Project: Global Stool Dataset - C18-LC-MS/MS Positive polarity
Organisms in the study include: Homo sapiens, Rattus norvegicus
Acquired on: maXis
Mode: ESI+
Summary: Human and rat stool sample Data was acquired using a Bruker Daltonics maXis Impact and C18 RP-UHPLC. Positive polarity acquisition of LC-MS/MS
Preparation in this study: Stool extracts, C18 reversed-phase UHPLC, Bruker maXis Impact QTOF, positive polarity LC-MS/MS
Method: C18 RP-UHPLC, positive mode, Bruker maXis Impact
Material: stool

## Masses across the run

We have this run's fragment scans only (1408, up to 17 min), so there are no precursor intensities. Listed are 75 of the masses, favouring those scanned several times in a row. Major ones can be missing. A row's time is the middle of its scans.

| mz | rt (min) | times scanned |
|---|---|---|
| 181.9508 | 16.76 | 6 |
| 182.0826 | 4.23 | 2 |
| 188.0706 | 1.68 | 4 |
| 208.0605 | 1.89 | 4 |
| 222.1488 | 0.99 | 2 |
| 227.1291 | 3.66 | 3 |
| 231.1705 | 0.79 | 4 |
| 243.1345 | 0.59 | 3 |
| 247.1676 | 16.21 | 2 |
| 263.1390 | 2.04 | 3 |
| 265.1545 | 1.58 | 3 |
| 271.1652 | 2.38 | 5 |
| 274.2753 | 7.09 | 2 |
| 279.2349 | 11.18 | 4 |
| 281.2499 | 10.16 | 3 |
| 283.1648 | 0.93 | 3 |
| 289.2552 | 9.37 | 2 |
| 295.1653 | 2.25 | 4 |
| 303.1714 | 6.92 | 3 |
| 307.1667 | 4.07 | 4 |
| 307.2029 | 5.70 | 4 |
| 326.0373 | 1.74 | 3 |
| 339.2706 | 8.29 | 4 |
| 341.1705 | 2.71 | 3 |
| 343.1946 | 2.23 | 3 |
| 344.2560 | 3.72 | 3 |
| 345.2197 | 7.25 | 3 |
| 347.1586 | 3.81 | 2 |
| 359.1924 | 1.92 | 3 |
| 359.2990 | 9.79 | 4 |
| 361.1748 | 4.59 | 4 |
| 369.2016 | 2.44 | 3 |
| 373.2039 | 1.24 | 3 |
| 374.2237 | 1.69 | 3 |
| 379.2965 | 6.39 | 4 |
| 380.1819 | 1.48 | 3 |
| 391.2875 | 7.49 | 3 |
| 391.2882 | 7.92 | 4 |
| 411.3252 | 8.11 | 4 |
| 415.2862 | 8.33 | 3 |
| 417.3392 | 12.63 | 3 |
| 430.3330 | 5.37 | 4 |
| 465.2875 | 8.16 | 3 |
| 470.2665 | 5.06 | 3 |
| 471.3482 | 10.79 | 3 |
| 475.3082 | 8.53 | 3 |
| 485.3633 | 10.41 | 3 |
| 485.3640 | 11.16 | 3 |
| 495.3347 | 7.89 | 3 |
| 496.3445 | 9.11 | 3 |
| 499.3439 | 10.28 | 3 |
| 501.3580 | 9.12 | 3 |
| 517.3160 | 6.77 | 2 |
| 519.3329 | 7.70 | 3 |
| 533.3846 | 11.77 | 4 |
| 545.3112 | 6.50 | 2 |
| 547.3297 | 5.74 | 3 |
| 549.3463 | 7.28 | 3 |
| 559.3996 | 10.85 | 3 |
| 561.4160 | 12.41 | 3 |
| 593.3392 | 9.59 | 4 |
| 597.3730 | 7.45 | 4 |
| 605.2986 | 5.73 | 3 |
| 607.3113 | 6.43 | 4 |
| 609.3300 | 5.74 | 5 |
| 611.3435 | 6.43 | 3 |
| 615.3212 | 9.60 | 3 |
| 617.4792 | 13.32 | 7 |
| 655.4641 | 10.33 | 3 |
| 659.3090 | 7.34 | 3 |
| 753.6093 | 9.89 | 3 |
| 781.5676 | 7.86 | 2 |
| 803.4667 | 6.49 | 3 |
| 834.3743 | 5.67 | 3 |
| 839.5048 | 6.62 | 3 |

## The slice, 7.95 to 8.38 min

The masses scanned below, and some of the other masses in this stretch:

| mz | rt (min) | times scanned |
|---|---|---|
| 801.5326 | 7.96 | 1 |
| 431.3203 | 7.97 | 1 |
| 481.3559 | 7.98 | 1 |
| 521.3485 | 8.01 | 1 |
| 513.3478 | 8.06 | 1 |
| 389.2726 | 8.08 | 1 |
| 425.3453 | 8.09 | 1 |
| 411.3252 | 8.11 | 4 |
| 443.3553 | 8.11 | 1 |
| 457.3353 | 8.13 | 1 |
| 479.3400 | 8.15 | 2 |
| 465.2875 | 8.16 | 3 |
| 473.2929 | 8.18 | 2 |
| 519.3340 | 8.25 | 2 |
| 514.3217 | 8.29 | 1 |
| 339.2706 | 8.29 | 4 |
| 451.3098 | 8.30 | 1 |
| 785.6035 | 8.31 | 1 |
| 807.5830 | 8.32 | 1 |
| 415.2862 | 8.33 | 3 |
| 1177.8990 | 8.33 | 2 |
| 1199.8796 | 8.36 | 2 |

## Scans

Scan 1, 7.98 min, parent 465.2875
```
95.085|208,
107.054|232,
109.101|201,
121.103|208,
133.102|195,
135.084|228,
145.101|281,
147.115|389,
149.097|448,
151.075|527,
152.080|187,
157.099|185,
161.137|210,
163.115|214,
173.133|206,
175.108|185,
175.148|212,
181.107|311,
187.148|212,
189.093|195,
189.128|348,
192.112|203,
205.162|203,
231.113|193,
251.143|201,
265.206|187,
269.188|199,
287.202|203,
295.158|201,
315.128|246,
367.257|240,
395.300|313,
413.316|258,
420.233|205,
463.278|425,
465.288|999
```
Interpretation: Tentative composition C26H41O7+.

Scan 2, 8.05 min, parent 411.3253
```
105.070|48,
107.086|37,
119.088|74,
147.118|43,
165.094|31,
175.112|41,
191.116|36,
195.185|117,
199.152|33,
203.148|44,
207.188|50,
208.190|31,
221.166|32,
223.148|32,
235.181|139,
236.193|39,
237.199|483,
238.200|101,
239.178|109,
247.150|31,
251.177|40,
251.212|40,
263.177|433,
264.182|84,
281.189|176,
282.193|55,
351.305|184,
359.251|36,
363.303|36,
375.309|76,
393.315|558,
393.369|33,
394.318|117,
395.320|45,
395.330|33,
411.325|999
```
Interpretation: Ion C23H43N2O4+, likely [M+H]+ of C23H42N2O4; structure open.
Fragment ions:
  m/z 105.070 C8H9+
  m/z 107.086 C8H11+
  m/z 119.088 C9H11+
  m/z 147.118 C11H15+
  m/z 165.094 C10H13O2+
  m/z 175.112 C12H15O+
  m/z 195.185 C12H23N2+
  m/z 207.188 C13H23N2+
  m/z 221.166 C13H21N2O+ loss of C10H22O3
  m/z 235.181 C14H23N2O+ loss of C9H20O3
  m/z 237.199 C14H25N2O+ loss of C9H18O3
  m/z 239.178 C13H23N2O2+ loss of C10H20O2
  m/z 251.177 C14H23N2O2+ loss of C9H20O2
  m/z 251.212 C15H27N2O+ loss of C8H16O3
  m/z 281.189 C15H25N2O3+ loss of C8H18O
  m/z 351.305 C21H39N2O2+ loss of C2H4O2
  m/z 363.303 C22H39N2O2+ loss of CH4O2
  m/z 393.315 C23H41N2O3+ loss of H2O
  m/z 411.325 precursor

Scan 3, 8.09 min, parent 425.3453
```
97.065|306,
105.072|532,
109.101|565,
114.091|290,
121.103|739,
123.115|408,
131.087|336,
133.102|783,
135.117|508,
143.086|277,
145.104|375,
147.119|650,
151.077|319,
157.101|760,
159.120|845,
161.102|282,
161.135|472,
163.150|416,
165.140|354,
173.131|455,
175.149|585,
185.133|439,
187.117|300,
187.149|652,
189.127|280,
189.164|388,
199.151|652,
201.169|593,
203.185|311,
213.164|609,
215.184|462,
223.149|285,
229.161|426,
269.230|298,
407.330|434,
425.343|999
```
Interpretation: Tentative composition C29H45O2+.
Possible structures for C29H44O2 [M+H]+ (probability):
  0.19 CC(=O)OC1CCC2(C)C(=CCC3C2CCC2(C)C(=C(C)CCC=C(C)C)CCC32)C1
  0.09 CC(=O)OC1CCC2(C)C(=CCC3C2CCC2(C)C(C(C)C=CC=C(C)C)CCC32)C1
  0.08 CC(=O)OC1CCC2(C)C(=CCC3C2CCC2(C)C(C(C)=CCC=C(C)C)CCC32)C1
  0.64 not listed
Fragment ions:
  m/z 97.065 C6H9O+
  m/z 105.072 C8H9+
  m/z 109.101 C8H13+
  m/z 121.103 C9H13+
  m/z 131.087 C10H11+
  m/z 133.102 C10H13+
  m/z 135.117 C10H15+
  m/z 143.086 C11H11+
  m/z 145.104 C11H13+
  m/z 147.119 C11H15+
  m/z 151.077 C9H11O2+
  m/z 157.101 C12H13+
  m/z 161.135 C12H17+
  m/z 163.150 C12H19+
  m/z 175.149 C13H19+
  m/z 185.133 C14H17+
  m/z 187.149 C14H19+
  m/z 189.127 C13H17O+
  m/z 189.164 C14H21+
  m/z 199.151 C15H19+
  m/z 213.164 C16H21+
  m/z 223.149 C17H19+
  m/z 229.161 C16H21O+ loss of C13H24O
  m/z 269.230 C20H29+ loss of C9H16O2
  m/z 407.330 C29H43O+ loss of H2O
  m/z 425.343 precursor

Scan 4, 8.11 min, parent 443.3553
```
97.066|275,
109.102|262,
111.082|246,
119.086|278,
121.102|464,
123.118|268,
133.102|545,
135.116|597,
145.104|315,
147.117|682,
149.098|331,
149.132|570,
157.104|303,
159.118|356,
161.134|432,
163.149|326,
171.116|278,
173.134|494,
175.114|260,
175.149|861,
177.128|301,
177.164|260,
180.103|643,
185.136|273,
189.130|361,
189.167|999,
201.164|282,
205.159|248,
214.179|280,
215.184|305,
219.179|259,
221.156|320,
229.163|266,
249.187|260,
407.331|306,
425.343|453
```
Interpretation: Tentative composition C29H47O3+.
Possible structures for C29H46O3 [M+H]+ (probability):
  0.09 C=C(C)C1CCCC(CCC2C(=C)CCC3C(C)(C)C(=O)CCC23C)C1(C)CCC(=O)O
  0.05 Clerodolone, C=C(C)C1(O)CCC2CCC3(C)C(C(=O)CC4C5(C)CCC(O)C(C)(C)C5CCC43C)C21
  0.86 not listed
Fragment ions:
  m/z 97.066 C6H9O+
  m/z 109.102 C8H13+
  m/z 111.082 C7H11O+
  m/z 119.086 C9H11+
  m/z 121.102 C9H13+
  m/z 123.118 C9H15+
  m/z 133.102 C10H13+
  m/z 135.116 C10H15+
  m/z 147.117 C11H15+
  m/z 149.098 C10H13O+
  m/z 149.132 C11H17+
  m/z 159.118 C12H15+
  m/z 161.134 C12H17+
  m/z 163.149 C12H19+
  m/z 171.116 C13H15+
  m/z 173.134 C13H17+
  m/z 175.114 C12H15O+
  m/z 175.149 C13H19+
  m/z 177.128 C12H17O+
  m/z 177.164 C13H21+
  m/z 189.130 C13H17O+
  m/z 189.167 C14H21+
  m/z 201.164 C15H21+
  m/z 205.159 C14H21O+
  m/z 221.156 C14H21O2+
  m/z 229.163 C16H21O+
  m/z 249.187 C16H25O2+ loss of C13H22O
  m/z 407.331 C29H43O+ loss of 2 H2O
  m/z 425.343 C29H45O2+ loss of H2O

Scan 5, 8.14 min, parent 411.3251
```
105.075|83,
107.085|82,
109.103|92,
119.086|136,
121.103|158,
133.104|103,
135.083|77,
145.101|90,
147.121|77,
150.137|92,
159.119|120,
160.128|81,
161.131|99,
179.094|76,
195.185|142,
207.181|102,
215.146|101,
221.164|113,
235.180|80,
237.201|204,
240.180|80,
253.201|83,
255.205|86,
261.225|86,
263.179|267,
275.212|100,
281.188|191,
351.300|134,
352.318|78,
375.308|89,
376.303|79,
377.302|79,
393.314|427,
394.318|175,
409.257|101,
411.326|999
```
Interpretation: Ion C23H43N2O4+, likely [M+H]+ of C23H42N2O4; structure open. A better scan would help confirm this.
Fragment ions:
  m/z 107.085 C8H11+
  m/z 109.103 C8H13+
  m/z 119.086 C9H11+
  m/z 121.103 C9H13+
  m/z 133.104 C10H13+
  m/z 145.101 C11H13+
  m/z 159.119 C12H15+
  m/z 161.131 C7H17N2O2+
  m/z 195.185 C12H23N2+
  m/z 215.146 C15H19O+
  m/z 235.180 C14H23N2O+ loss of C9H20O3
  m/z 261.225 C18H29O+ loss of C5H14N2O3
  m/z 281.188 C15H25N2O3+ loss of C8H18O
  m/z 351.300 C21H39N2O2+ loss of C2H4O2
  m/z 393.314 C23H41N2O3+ loss of H2O
  m/z 411.326 precursor

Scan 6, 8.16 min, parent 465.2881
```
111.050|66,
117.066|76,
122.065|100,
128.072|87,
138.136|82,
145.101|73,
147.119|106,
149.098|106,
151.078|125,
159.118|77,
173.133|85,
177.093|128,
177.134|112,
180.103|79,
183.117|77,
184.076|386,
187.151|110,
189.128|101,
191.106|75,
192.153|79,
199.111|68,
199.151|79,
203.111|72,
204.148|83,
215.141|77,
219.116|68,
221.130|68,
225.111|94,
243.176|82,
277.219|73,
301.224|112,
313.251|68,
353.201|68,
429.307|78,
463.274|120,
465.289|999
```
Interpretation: Ranked ion formulas (unconfirmed): C27H37N4O3+ 0.44. Neutral losses: HCl to 429.307.

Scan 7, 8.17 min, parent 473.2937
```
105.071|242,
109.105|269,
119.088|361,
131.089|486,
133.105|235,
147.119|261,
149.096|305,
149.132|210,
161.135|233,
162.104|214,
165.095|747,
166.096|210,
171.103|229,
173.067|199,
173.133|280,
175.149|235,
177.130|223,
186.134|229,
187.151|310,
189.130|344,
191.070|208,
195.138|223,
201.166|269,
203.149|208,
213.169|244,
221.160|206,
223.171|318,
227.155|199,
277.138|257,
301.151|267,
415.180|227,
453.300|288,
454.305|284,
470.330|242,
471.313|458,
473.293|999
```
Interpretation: Tentative composition C26H42NaO6+. A better scan would help confirm this.

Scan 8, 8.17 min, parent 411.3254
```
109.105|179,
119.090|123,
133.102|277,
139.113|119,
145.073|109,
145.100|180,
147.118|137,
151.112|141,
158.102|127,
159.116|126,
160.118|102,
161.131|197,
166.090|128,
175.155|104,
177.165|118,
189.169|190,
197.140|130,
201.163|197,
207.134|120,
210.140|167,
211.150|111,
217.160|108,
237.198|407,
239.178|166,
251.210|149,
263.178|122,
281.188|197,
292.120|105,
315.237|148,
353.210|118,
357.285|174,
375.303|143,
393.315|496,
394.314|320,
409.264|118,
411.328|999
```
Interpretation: Ion C23H43N2O4+, likely [M+H]+ of C23H42N2O4; structure open. A better scan would help confirm this.
Fragment ions:
  m/z 133.102 C10H13+
  m/z 139.113 C9H15O+
  m/z 145.100 C11H13+
  m/z 147.118 C11H15+
  m/z 151.112 C10H15O+
  m/z 159.116 C7H15N2O2+
  m/z 161.131 C7H17N2O2+
  m/z 177.165 C13H21+
  m/z 207.134 C8H19N2O4+
  m/z 211.150 C16H19+
  m/z 217.160 C15H21O+
  m/z 237.198 C14H25N2O+ loss of C9H18O3
  m/z 239.178 C13H23N2O2+ loss of C10H20O2
  m/z 281.188 C15H25N2O3+ loss of C8H18O
  m/z 315.237 C21H31O2+
  m/z 375.303 C23H39N2O2+ loss of 2 H2O
  m/z 393.315 C23H41N2O3+ loss of H2O
  m/z 411.328 precursor

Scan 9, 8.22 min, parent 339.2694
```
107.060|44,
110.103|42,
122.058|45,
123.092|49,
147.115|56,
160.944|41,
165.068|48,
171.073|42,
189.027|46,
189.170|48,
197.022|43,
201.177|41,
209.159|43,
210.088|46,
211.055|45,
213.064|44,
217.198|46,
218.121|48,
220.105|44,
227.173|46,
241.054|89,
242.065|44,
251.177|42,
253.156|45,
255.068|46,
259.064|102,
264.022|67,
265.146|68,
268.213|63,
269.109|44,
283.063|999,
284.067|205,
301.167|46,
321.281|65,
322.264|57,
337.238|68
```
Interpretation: Tentative composition C24H35O+. A better scan would help confirm this. Some main peaks are unassigned, so the spectrum may be mixed.

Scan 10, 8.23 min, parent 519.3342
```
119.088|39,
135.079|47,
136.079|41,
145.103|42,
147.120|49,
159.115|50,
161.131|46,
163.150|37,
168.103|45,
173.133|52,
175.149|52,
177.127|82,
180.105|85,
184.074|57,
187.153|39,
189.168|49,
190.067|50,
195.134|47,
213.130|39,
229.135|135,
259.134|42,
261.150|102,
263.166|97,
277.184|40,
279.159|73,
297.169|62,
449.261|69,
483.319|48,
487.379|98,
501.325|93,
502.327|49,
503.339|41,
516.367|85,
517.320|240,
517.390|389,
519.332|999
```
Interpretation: Neutral losses: H2O to 501.325. By mass alone: 163.150 C12H19+.

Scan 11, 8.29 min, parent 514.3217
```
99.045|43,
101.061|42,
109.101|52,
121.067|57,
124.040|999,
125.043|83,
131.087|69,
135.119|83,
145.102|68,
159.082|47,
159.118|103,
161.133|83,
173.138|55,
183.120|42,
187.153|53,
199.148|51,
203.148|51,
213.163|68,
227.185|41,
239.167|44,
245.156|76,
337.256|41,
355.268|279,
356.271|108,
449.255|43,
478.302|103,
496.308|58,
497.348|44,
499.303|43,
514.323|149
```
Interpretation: Tentative composition C27H48NO6S+.
Possible structures for C27H47NO6S [M+H]+ (probability):
  0.39 CC(CCC(=O)NCCS(C)(=O)=O)C1CCC2C3C(O)CC4CC(O)CCC4(C)C3CC(O)C12C
  0.61 not listed
Fragment ions:
  m/z 99.045 C5H7O2+
  m/z 101.061 C5H9O2+
  m/z 109.101 C8H13+
  m/z 121.067 C5H13OS+
  m/z 124.040 C6H6NO2+
  m/z 131.087 C10H11+
  m/z 135.119 C10H15+
  m/z 145.102 C11H13+
  m/z 159.082 C11H11O+
  m/z 159.118 C12H15+
  m/z 161.133 C12H17+
  m/z 173.138 C10H21S+
  m/z 187.153 C11H23S+
  m/z 199.148 C15H19+
  m/z 203.148 C11H23OS+
  m/z 213.163 C16H21+
  m/z 227.185 C14H27S+
  m/z 239.167 C14H23O3+
  m/z 478.302 C27H44NO4S+ loss of 2 H2O
  m/z 496.308 C27H46NO5S+ loss of H2O
  m/z 514.323 precursor

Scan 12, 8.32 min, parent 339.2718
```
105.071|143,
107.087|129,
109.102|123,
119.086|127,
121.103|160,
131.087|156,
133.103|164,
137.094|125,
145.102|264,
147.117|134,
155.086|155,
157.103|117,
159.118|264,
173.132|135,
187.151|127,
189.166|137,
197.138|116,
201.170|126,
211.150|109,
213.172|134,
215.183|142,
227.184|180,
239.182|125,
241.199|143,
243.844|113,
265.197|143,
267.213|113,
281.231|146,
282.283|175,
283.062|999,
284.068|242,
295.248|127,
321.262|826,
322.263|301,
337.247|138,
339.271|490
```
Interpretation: Tentative composition C24H35O+. A better scan would help confirm this.
Fragment ions:
  m/z 105.071 C8H9+
  m/z 107.087 C8H11+
  m/z 109.102 C8H13+
  m/z 119.086 C9H11+
  m/z 121.103 C9H13+
  m/z 131.087 C10H11+
  m/z 133.103 C10H13+
  m/z 145.102 C11H13+ loss of C13H22O
  m/z 147.117 C11H15+ loss of C13H20O
  m/z 155.086 C12H11+ loss of C12H24O
  m/z 157.103 C12H13+ loss of C12H22O
  m/z 159.118 C12H15+ loss of C12H20O
  m/z 173.132 C13H17+ loss of C11H18O
  m/z 187.151 C14H19+ loss of C10H16O
  m/z 189.166 C14H21+ loss of C10H14O
  m/z 211.150 C16H19+ loss of C8H16O
  m/z 215.183 C16H23+ loss of C8H12O
  m/z 239.182 C18H23+ loss of C6H12O
  m/z 241.199 C18H25+ loss of C6H10O
  m/z 265.197 C20H25+ loss of C4H10O
  m/z 267.213 C20H27+ loss of C4H8O
  m/z 281.231 C21H29+ loss of C3H6O
  m/z 321.262 C24H33+ loss of H2O
  m/z 339.271 precursor

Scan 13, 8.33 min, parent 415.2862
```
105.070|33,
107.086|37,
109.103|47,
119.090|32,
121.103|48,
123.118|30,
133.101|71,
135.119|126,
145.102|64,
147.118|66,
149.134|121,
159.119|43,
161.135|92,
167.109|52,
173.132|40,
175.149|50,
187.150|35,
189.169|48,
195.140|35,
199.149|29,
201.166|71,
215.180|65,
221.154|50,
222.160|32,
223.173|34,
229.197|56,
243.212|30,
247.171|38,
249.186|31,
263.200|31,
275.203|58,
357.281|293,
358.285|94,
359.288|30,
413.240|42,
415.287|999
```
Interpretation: Composition C24H40NaO4+; not identified further.
Fragment ions:
  m/z 109.103 C8H13+
  m/z 121.103 C9H13+
  m/z 123.118 C9H15+
  m/z 135.119 C10H15+
  m/z 145.102 C11H13+
  m/z 147.118 C11H15+
  m/z 149.134 C11H17+
  m/z 159.119 C12H15+
  m/z 161.135 C12H17+
  m/z 167.109 C10H15O2+
  m/z 175.149 C13H19+
  m/z 187.150 C14H19+
  m/z 195.140 C12H19O2+
  m/z 201.166 C15H21+
  m/z 223.173 C14H23O2+ loss of C10H17NaO2
  m/z 275.203 C18H27O2+ loss of C6H13NaO2
  m/z 415.287 precursor

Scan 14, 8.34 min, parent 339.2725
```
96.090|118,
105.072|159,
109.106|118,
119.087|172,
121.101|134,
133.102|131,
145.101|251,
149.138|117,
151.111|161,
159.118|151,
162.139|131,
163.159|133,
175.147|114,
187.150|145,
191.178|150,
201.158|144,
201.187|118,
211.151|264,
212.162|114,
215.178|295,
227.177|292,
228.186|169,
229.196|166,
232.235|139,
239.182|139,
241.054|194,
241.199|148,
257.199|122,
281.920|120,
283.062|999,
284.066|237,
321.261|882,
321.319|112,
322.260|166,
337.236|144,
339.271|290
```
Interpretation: Tentative composition C24H35O+. A better scan would help confirm this.

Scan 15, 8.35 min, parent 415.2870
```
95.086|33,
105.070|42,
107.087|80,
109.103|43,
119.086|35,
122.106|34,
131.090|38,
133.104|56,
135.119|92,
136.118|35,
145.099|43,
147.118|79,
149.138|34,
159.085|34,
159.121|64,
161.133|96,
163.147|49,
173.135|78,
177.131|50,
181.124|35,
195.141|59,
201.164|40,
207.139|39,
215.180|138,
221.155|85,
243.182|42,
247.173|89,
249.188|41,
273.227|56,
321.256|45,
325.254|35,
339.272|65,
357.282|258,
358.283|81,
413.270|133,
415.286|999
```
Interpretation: [M+Na]+ of C24H40O4; a weak lead is ChenoDeoxyCholic acid, CC(CCC(=O)O)C1CCC2C3C(O)CC4CC(O)CCC4(C)C3CCC12C or something close to it.
Fragment ions:
  m/z 95.086 C7H11+
  m/z 105.070 C8H9+
  m/z 107.087 C8H11+
  m/z 109.103 C8H13+
  m/z 133.104 C10H13+
  m/z 135.119 C10H15+
  m/z 147.118 C11H15+
  m/z 161.133 C12H17+
  m/z 173.135 C13H17+
  m/z 181.124 C11H17O2+
  m/z 195.141 C12H19O2+
  m/z 247.173 C16H23O2+ loss of C8H17NaO2
  m/z 249.188 C16H25O2+ loss of C8H15NaO2
  m/z 339.272 C24H35O+
  m/z 415.286 precursor

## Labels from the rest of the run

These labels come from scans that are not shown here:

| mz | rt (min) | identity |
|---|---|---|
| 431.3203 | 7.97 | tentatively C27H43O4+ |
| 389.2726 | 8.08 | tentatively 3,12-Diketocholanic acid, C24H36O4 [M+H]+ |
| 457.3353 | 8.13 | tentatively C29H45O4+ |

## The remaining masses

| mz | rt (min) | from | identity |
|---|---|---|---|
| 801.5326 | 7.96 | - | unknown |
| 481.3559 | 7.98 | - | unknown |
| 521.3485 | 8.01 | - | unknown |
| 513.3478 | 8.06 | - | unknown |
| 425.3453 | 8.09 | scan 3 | tentatively C29H45O2+ |
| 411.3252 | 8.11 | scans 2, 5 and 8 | probably C23H42N2O4 [M+H]+ |
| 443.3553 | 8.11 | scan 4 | tentatively C29H47O3+ |
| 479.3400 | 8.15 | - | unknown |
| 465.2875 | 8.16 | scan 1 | tentatively C26H41O7+ |
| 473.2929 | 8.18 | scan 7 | tentatively C26H42NaO6+ |
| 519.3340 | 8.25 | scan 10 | unknown |
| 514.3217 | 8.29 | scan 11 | tentatively C27H48NO6S+ |
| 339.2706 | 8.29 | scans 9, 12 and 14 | tentatively C24H35O+ (the spectrum may be mixed) |
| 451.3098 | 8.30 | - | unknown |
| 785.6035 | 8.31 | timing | probably [2M+H]+ of the molecule that gives 415.2862 (tentatively ChenoDeoxyCholic acid or an isomer) |
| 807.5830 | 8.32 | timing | probably [2M+Na]+ of the molecule that gives 415.2862 (tentatively ChenoDeoxyCholic acid or an isomer) |
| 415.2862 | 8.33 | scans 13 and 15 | tentatively ChenoDeoxyCholic acid or an isomer, C24H40O4 [M+Na]+ |
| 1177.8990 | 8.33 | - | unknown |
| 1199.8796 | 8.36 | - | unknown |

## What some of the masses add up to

- At 8.33 min, 3 masses probably come from one molecule, tentatively ChenoDeoxyCholic acid or an isomer (C24H40O4): 415.2862 [M+Na]+, 785.6035 [2M+H]+ and 807.5830 [2M+Na]+.